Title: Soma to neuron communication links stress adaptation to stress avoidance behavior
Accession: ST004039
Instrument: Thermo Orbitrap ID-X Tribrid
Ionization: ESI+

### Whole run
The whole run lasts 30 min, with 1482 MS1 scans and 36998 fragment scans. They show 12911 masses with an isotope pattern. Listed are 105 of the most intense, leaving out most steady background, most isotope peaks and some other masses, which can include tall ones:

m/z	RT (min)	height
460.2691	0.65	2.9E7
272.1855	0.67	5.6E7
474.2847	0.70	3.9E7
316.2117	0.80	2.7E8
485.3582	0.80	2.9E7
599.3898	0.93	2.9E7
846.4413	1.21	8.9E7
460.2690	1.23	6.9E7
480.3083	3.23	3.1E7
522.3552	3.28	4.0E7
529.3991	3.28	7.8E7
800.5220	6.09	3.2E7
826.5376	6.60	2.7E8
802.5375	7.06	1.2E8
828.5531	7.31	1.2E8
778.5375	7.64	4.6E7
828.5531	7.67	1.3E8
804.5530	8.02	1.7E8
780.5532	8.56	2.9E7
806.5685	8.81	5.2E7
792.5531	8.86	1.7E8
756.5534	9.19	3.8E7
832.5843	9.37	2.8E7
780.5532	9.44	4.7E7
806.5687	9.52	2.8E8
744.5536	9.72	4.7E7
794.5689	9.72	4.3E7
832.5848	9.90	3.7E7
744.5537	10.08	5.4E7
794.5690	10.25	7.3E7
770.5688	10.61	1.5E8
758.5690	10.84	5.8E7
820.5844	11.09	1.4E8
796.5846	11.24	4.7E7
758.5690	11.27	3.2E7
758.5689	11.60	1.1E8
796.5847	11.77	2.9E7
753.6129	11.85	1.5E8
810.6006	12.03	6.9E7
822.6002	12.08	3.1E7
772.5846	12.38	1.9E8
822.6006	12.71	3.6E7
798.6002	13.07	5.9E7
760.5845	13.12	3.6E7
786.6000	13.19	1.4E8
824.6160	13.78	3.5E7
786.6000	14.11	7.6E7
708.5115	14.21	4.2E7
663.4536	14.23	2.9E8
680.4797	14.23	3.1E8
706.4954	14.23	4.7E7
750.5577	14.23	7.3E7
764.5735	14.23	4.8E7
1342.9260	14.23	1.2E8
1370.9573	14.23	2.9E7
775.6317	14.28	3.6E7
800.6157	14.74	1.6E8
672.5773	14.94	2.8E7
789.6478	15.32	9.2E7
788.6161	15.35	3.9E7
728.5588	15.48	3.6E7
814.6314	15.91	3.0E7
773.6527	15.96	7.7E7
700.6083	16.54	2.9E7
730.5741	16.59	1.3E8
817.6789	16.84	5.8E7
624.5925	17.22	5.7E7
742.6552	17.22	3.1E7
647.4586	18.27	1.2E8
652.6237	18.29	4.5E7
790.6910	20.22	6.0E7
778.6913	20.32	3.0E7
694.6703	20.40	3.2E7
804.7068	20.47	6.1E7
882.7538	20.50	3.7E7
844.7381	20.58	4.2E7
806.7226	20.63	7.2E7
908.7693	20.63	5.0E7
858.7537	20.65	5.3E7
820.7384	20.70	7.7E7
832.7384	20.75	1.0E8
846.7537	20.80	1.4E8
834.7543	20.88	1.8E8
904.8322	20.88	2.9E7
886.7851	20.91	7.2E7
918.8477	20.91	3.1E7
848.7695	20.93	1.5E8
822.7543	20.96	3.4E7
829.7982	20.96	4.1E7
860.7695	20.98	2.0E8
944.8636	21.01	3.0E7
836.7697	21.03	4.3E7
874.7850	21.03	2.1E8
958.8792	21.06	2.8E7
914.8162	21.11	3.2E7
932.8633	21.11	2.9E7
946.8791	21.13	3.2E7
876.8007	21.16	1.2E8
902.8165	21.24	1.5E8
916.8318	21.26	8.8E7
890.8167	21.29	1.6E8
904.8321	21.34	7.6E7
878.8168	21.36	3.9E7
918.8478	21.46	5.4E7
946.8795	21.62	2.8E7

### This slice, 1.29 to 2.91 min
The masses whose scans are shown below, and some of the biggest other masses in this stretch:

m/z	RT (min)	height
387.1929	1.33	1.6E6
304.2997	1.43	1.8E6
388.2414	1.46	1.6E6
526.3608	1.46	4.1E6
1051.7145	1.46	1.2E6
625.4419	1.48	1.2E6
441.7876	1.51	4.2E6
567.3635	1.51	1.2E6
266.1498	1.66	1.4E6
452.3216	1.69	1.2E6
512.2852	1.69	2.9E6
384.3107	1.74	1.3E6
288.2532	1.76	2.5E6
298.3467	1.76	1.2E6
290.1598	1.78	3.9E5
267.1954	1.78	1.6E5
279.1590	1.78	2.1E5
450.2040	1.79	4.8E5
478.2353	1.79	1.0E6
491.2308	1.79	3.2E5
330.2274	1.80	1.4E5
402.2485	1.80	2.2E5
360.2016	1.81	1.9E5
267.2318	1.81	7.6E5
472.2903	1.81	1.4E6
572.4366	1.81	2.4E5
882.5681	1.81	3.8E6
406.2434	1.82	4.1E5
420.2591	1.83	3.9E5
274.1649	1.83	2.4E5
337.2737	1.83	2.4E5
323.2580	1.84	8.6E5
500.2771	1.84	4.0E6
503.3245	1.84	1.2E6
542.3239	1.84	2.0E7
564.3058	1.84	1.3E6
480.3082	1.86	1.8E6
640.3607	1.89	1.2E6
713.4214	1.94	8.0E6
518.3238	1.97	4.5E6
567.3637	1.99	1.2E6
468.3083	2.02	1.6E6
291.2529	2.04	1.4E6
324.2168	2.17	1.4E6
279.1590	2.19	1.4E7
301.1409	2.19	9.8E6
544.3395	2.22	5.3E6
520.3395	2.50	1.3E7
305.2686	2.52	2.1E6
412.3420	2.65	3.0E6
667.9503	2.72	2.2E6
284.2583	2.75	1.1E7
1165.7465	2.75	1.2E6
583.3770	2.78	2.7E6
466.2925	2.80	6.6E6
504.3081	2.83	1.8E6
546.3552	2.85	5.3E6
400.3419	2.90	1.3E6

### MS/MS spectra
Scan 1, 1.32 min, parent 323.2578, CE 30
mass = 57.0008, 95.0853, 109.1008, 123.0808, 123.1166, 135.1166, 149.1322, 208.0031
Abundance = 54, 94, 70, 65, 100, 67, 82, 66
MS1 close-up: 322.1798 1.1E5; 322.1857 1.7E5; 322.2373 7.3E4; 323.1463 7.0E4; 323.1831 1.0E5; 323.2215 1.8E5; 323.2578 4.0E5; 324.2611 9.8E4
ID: Ion formula C20H35O3+; adduct and structure open. Estimated probability 0.99.
Assigned peaks: 95.0853 C7H11+ | 109.1008 C8H13+ | 123.0808 C8H11O+ | 123.1166 C9H15+ | 135.1166 C10H15+ (loss of C10H20O3) | 149.1322 C11H17+ (loss of C9H18O3)

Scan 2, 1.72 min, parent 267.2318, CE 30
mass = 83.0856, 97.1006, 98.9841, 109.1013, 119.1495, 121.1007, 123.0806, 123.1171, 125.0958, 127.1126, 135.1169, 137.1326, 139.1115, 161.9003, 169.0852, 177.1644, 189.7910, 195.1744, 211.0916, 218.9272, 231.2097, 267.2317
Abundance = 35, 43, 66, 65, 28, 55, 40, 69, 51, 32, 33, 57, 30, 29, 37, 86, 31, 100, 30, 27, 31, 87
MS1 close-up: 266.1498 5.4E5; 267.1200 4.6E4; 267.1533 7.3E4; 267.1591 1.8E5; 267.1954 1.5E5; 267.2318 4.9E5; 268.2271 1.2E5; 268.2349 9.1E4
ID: Ion formula C17H31O2+; adduct and structure open. Estimated probability 1.00.
Assigned peaks: 83.0856 C6H11+ (loss of C11H20O2) | 97.1006 C7H13+ (loss of C10H18O2) | 109.1013 C8H13+ (loss of C9H18O2) | 121.1007 C9H13+ (loss of C8H18O2) | 123.0806 C8H11O+ (loss of C9H20O) | 123.1171 C9H15+ (loss of C8H16O2) | 125.0958 C8H13O+ (loss of C9H18O) | 135.1169 C10H15+ (loss of C7H16O2) | 137.1326 C10H17+ (loss of C7H14O2) | 139.1115 C9H15O+ (loss of C8H16O) | 177.1644 C13H21+ (loss of C4H10O2) | 195.1744 C13H23O+ (loss of C4H8O) | 231.2097 C17H27+ (loss of 2 H2O) | 267.2317 C17H31O2+ (precursor)

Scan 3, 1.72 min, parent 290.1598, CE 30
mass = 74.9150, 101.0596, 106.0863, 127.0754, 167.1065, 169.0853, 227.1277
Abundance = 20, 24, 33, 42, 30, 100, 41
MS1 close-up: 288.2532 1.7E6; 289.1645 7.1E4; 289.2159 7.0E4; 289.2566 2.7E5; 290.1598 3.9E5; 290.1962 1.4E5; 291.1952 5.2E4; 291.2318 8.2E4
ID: Ion formula C13H24NO6+; adduct and structure open. Estimated probability 0.97.
Assigned peaks: 101.0596 C5H9O2+ (loss of C8H15NO4) | 127.0754 C7H11O2+ (loss of C6H13NO4) | 167.1065 C10H15O2+ (loss of C3H9NO4) | 169.0853 C9H13O3+ (loss of C4H11NO3) | 227.1277 C12H19O4+ (loss of CH5NO2)

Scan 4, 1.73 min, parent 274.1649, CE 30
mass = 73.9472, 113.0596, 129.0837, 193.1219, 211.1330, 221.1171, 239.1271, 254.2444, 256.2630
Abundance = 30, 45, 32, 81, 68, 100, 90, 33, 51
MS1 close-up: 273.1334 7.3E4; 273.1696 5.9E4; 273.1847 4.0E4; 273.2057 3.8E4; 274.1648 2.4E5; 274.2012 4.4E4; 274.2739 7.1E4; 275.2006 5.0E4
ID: Ion C13H24NO5+, likely [M+NH4]+ of C13H20O5; structure open. Estimated probability 0.95.
Assigned peaks: 113.0596 C6H9O2+ (loss of C7H15NO3) | 193.1219 C12H17O2+ | 211.1330 C12H19O3+ (loss of CH5NO2) | 221.1171 C13H17O3+ (loss of 2 H2O + NH3) | 239.1271 C13H19O4+ (loss of H2O + NH3)

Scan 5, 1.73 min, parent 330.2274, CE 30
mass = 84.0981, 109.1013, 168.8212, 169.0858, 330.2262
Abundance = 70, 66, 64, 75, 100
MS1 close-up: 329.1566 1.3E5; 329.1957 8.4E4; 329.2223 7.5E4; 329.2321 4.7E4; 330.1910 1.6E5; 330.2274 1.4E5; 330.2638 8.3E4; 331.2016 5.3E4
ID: Ion formula C17H32NO5+; adduct and structure open. Estimated probability 0.90.
Assigned peaks: 109.1013 C8H13+ | 169.0858 C9H13O3+ (loss of C8H19NO2) | 330.2262 C17H32NO5+ (precursor)

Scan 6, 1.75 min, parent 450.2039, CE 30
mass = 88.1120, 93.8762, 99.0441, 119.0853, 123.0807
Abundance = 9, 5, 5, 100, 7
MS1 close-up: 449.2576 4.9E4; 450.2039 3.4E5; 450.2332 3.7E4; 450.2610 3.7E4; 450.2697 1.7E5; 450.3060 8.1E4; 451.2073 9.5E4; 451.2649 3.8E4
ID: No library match. Formula candidates: C23H33NO6P+ 0.43. Small ions: 119.0853 C9H11+, 99.0441 C5H7O2+, 88.1120 C5H14N+.

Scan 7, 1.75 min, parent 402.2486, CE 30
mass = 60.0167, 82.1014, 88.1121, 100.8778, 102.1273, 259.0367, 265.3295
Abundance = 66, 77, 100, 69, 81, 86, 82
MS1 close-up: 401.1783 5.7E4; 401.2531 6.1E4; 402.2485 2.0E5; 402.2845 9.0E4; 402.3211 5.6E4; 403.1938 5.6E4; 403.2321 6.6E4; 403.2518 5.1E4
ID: Best ion formula, uncertain: C20H36NO7+. A better scan would help confirm this. Much of the strong signal is not assigned to this ion. The spectrum may be mixed.

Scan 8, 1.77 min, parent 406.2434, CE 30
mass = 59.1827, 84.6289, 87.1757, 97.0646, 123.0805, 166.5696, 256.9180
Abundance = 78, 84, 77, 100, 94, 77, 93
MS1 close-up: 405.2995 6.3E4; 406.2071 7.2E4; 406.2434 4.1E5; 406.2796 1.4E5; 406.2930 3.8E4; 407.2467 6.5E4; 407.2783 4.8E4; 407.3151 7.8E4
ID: Best ion formula, uncertain: C19H36NO8+. A better scan would help confirm this. Much of the strong signal is not assigned to this ion.

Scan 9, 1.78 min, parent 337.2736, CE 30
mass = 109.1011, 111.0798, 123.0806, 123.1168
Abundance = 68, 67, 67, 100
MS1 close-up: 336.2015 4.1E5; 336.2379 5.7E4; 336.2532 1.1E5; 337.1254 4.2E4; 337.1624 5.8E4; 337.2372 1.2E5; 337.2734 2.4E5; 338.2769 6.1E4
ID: Ion formula C21H37O3+; adduct and structure open. Estimated probability 1.00.
Assigned peaks: 109.1011 C8H13+ | 111.0798 C7H11O+ | 123.0806 C8H11O+ | 123.1168 C9H15+
Candidates for C21H38O4 [M+H-H2O]+, with the chance of each: 25% Rioprostil, CCCCC(C)(O)CC=CC1C(O)CC(=O)C1CCCCCCCO | 75% other

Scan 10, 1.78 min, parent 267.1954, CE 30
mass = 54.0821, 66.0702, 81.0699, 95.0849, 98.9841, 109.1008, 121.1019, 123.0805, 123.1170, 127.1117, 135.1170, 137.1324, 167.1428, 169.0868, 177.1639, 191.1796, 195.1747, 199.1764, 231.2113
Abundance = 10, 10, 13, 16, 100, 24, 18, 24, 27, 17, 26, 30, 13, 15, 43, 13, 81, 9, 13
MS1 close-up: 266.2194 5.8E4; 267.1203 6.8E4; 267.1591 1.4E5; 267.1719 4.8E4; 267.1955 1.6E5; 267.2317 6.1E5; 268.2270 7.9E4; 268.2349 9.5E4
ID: Ion formula C16H27O3+; adduct and structure open. Estimated probability 0.99. The spectrum may be mixed.
Assigned peaks: 81.0699 C6H9+ (loss of C10H18O3) | 95.0849 C7H11+ (loss of C9H16O3) | 109.1008 C8H13+ (loss of C8H14O3) | 121.1019 C9H13+ (loss of C7H14O3) | 123.0805 C8H11O+ (loss of C8H16O2) | 123.1170 C9H15+ (loss of C7H12O3) | 127.1117 C8H15O+ (loss of C8H12O2) | 135.1170 C10H15+ (loss of C6H12O3) | 137.1324 C10H17+ (loss of C6H10O3) | 167.1428 C11H19O+ (loss of C5H8O2) | 177.1639 C13H21+ (loss of C3H6O3) | 191.1796 C14H23+ (loss of C2H4O3) | 195.1747 C13H23O+ (loss of C3H4O2)

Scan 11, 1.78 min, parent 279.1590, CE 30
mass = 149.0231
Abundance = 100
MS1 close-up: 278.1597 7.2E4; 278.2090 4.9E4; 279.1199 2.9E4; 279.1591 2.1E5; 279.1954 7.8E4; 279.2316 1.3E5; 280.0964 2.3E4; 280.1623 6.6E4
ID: Ion C16H23O4+, likely [M+H]+ of C16H22O4; structure open. Estimated probability 0.74. Class: Benzene and substituted derivatives. The spectrum may be mixed.
Assigned peaks: 149.0231 C8H5O3+ (loss of C8H18O)
Candidates for C16H22O4 [M+H]+, with the chance of each: 26% Diisobutyl phthalate, CC(C)COC(=O)c1ccccc1C(=O)OCC(C)C | 13% Dibutyl phthalate, CCCCOC(=O)c1ccccc1C(=O)OCCCC | 4% Octyl hydrogen phthalate, CCCCCCCCOC(=O)c1ccccc1C(=O)O | 57% other

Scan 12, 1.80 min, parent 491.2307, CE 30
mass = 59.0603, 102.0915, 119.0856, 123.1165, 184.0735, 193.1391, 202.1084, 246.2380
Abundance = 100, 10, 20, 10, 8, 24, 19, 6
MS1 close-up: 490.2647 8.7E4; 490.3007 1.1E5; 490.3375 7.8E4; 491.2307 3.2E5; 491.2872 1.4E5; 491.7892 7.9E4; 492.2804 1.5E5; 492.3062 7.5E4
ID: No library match. No formula scored well. Small ions: 123.1165 C9H15+, 119.0856 C9H11+, 102.0915 C5H12NO+, 59.0603 C2H7N2+.

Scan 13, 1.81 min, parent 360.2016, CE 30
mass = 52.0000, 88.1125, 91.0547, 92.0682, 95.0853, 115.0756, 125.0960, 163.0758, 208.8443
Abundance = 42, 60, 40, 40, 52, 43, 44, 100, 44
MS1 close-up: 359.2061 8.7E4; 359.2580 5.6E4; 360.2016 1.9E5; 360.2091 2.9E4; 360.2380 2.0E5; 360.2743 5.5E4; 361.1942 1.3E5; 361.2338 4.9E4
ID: Best ion formula, uncertain: C17H30NO7+. A better scan would help confirm this. Estimated probability 0.74. The spectrum may be mixed.
Assigned peaks: 88.1125 C5H14N+ | 91.0547 C7H7+ | 95.0853 C7H11+ | 115.0756 C6H11O2+ | 125.0960 C8H13O+ | 163.0758 C10H11O2+

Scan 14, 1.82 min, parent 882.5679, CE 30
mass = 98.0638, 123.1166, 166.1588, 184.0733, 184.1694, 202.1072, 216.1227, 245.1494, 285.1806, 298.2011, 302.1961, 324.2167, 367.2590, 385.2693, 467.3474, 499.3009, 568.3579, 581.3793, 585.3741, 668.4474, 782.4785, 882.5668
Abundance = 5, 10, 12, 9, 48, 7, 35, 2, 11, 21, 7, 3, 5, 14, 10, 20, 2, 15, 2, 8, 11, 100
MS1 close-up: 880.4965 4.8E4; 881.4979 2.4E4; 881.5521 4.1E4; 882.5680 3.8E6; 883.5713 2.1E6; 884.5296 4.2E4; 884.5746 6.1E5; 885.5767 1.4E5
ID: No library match. No formula scored well. Small ions: 166.1588 C11H20N+, 123.1166 C9H15+.

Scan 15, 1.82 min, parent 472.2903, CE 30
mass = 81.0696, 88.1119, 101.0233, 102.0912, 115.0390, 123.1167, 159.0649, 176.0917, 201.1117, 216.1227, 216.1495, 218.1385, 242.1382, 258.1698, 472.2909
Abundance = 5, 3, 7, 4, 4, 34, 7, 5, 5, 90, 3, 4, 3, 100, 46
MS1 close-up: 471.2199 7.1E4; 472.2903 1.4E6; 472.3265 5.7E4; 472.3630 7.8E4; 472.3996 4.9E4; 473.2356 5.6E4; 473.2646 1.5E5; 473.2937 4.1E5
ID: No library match. Formula candidates: C24H42NO8+ 0.85. Assuming C24H42NO8+: fragment formulas: 258.1698 C13H24NO4+, 218.1385 C10H20NO4+, 216.1227 C10H18NO4+, 201.1117 C10H17O4+, 176.0917 C7H14NO4+, 159.0649 C7H11O4+, 123.1167 C9H15+, 101.0233 C4H5O3+, 81.0696 C6H9+.

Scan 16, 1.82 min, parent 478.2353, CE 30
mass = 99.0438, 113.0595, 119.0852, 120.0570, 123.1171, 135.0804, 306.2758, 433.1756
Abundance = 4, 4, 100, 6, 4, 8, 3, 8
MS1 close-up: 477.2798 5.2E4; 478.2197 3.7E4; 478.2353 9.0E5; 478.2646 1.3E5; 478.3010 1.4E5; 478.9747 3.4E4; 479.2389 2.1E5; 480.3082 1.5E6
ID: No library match. Formula candidates: C25H37NO6P+ 0.59; C26H37ClNO5+ 0.15. Assuming C25H37NO6P+: assigned product ions: 433.1756 C23H30O6P+, 135.0804 C9H11O+, 119.0852 C9H11+.

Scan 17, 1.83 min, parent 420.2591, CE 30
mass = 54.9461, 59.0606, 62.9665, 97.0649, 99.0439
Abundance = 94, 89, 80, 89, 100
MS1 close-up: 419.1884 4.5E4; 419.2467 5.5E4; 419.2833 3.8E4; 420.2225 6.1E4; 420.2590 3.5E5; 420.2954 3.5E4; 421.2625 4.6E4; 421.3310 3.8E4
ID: Best ion formula, uncertain: C20H38NO8+. A better scan would help confirm this. Much of the strong signal is not assigned to this ion.

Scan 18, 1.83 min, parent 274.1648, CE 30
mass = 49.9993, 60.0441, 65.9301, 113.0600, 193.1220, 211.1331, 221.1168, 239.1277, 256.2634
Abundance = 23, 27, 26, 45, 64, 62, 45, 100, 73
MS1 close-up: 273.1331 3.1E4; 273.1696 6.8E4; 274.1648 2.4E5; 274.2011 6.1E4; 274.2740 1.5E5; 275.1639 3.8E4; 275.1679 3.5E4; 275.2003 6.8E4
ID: Ion formula C13H24NO5+; adduct and structure open. Estimated probability 0.99.
Assigned peaks: 113.0600 C6H9O2+ (loss of C7H15NO3) | 193.1220 C12H17O2+ | 211.1331 C12H19O3+ (loss of CH5NO2) | 221.1168 C13H17O3+ (loss of 2 H2O + NH3) | 239.1277 C13H19O4+ (loss of H2O + NH3)

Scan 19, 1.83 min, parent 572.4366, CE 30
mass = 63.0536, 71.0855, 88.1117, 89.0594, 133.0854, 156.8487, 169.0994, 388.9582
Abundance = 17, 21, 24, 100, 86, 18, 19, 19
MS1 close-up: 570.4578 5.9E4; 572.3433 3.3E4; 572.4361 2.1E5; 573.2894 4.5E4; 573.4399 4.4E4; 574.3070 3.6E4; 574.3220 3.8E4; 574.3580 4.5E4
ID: Best ion formula, uncertain: C28H62NO10+. Estimated probability 0.75.
Assigned peaks: 71.0855 C5H11+ | 89.0594 C4H9O2+ | 133.0854 C6H13O3+

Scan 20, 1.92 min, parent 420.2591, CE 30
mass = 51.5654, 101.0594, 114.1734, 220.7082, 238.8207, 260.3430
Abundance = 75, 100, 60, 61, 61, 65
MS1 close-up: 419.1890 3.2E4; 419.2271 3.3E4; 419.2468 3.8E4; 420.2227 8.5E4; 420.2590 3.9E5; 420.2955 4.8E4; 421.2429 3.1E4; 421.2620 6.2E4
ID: Best ion formula, uncertain: C20H38NO8+. A better scan would help confirm this. Much of the strong signal is not assigned to this ion.

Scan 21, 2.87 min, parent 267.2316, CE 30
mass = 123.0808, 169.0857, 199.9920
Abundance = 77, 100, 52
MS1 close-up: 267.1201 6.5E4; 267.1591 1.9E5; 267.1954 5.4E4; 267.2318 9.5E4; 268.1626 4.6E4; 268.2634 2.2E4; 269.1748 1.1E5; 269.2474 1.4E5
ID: Ion formula C17H31O2+; adduct and structure open. A better scan would help confirm this. The spectrum may be mixed.

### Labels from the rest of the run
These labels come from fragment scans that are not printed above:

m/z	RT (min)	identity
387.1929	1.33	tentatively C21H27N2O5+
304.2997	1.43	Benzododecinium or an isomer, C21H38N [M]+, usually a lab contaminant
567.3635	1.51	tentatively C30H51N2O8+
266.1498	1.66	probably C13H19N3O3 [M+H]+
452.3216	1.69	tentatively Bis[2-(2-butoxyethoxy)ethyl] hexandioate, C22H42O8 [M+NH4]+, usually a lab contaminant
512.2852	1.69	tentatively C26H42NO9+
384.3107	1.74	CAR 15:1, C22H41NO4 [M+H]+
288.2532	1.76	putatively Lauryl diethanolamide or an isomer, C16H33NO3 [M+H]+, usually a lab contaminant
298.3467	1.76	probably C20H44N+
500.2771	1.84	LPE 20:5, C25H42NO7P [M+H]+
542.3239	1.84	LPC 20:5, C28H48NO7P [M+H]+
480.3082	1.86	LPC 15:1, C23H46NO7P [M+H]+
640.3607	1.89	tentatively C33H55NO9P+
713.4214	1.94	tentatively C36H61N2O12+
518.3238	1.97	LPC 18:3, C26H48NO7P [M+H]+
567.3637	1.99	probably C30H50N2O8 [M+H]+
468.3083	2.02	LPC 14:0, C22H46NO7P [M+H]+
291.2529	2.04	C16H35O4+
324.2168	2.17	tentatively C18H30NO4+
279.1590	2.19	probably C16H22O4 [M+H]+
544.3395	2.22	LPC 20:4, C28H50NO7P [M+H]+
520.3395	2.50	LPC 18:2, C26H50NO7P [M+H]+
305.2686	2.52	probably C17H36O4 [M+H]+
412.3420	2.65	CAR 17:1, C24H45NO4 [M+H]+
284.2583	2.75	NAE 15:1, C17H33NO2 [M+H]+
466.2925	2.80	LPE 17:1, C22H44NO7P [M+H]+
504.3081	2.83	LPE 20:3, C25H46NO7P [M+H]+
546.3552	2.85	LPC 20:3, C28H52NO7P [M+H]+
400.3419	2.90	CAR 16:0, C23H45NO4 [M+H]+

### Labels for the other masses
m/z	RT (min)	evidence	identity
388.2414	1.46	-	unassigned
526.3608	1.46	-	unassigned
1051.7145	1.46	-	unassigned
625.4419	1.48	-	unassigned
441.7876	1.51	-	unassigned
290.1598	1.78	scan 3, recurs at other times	C13H24NO6+ (perhaps background, or a peak's tail)
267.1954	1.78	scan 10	C16H27O3+ (the spectrum may be mixed)
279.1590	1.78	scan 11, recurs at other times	probably C16H22O4 [M+H]+ (the spectrum may be mixed) (perhaps background, or a peak's tail)
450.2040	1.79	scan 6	unassigned
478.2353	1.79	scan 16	unassigned
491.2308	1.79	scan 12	unassigned
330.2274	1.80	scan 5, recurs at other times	C17H32NO5+ (perhaps background, or a peak's tail)
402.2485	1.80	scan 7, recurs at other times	tentatively C20H36NO7+ (the spectrum may be mixed) (perhaps background, or a peak's tail)
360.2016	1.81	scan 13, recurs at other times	tentatively C17H30NO7+ (the spectrum may be mixed) (perhaps background, or a peak's tail)
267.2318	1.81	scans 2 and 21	C17H31O2+
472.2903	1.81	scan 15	unassigned
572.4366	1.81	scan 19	tentatively C28H62NO10+
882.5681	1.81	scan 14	unassigned
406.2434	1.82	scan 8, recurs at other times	tentatively C19H36NO8+ (the spectrum may be mixed) (perhaps background, or a peak's tail)
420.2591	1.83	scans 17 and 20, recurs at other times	tentatively C20H38NO8+ (the spectrum may be mixed) (perhaps background, or a peak's tail)
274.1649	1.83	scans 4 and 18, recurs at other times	probably C13H20O5 [M+NH4]+ (perhaps background, or a peak's tail)
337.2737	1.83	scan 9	C21H37O3+
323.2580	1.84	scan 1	C20H35O3+
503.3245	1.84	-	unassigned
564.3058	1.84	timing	probably [M+Na]+ of the molecule that gives 542.3239 (LPC 20:5)
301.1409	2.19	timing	probably [M+Na]+ of the molecule that gives 279.1590 (C16H22O4)
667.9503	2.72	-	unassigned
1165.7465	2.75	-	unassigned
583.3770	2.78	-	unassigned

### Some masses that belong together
- At 1.84 min, 2 masses probably come from one molecule, LPC 20:5 (C28H48NO7P): 542.3239 [M+H]+ and 564.3058 [M+Na]+.
- At 2.19 min, 2 masses probably come from one molecule, C16H22O4: 279.1590 [M+H]+ and 301.1409 [M+Na]+.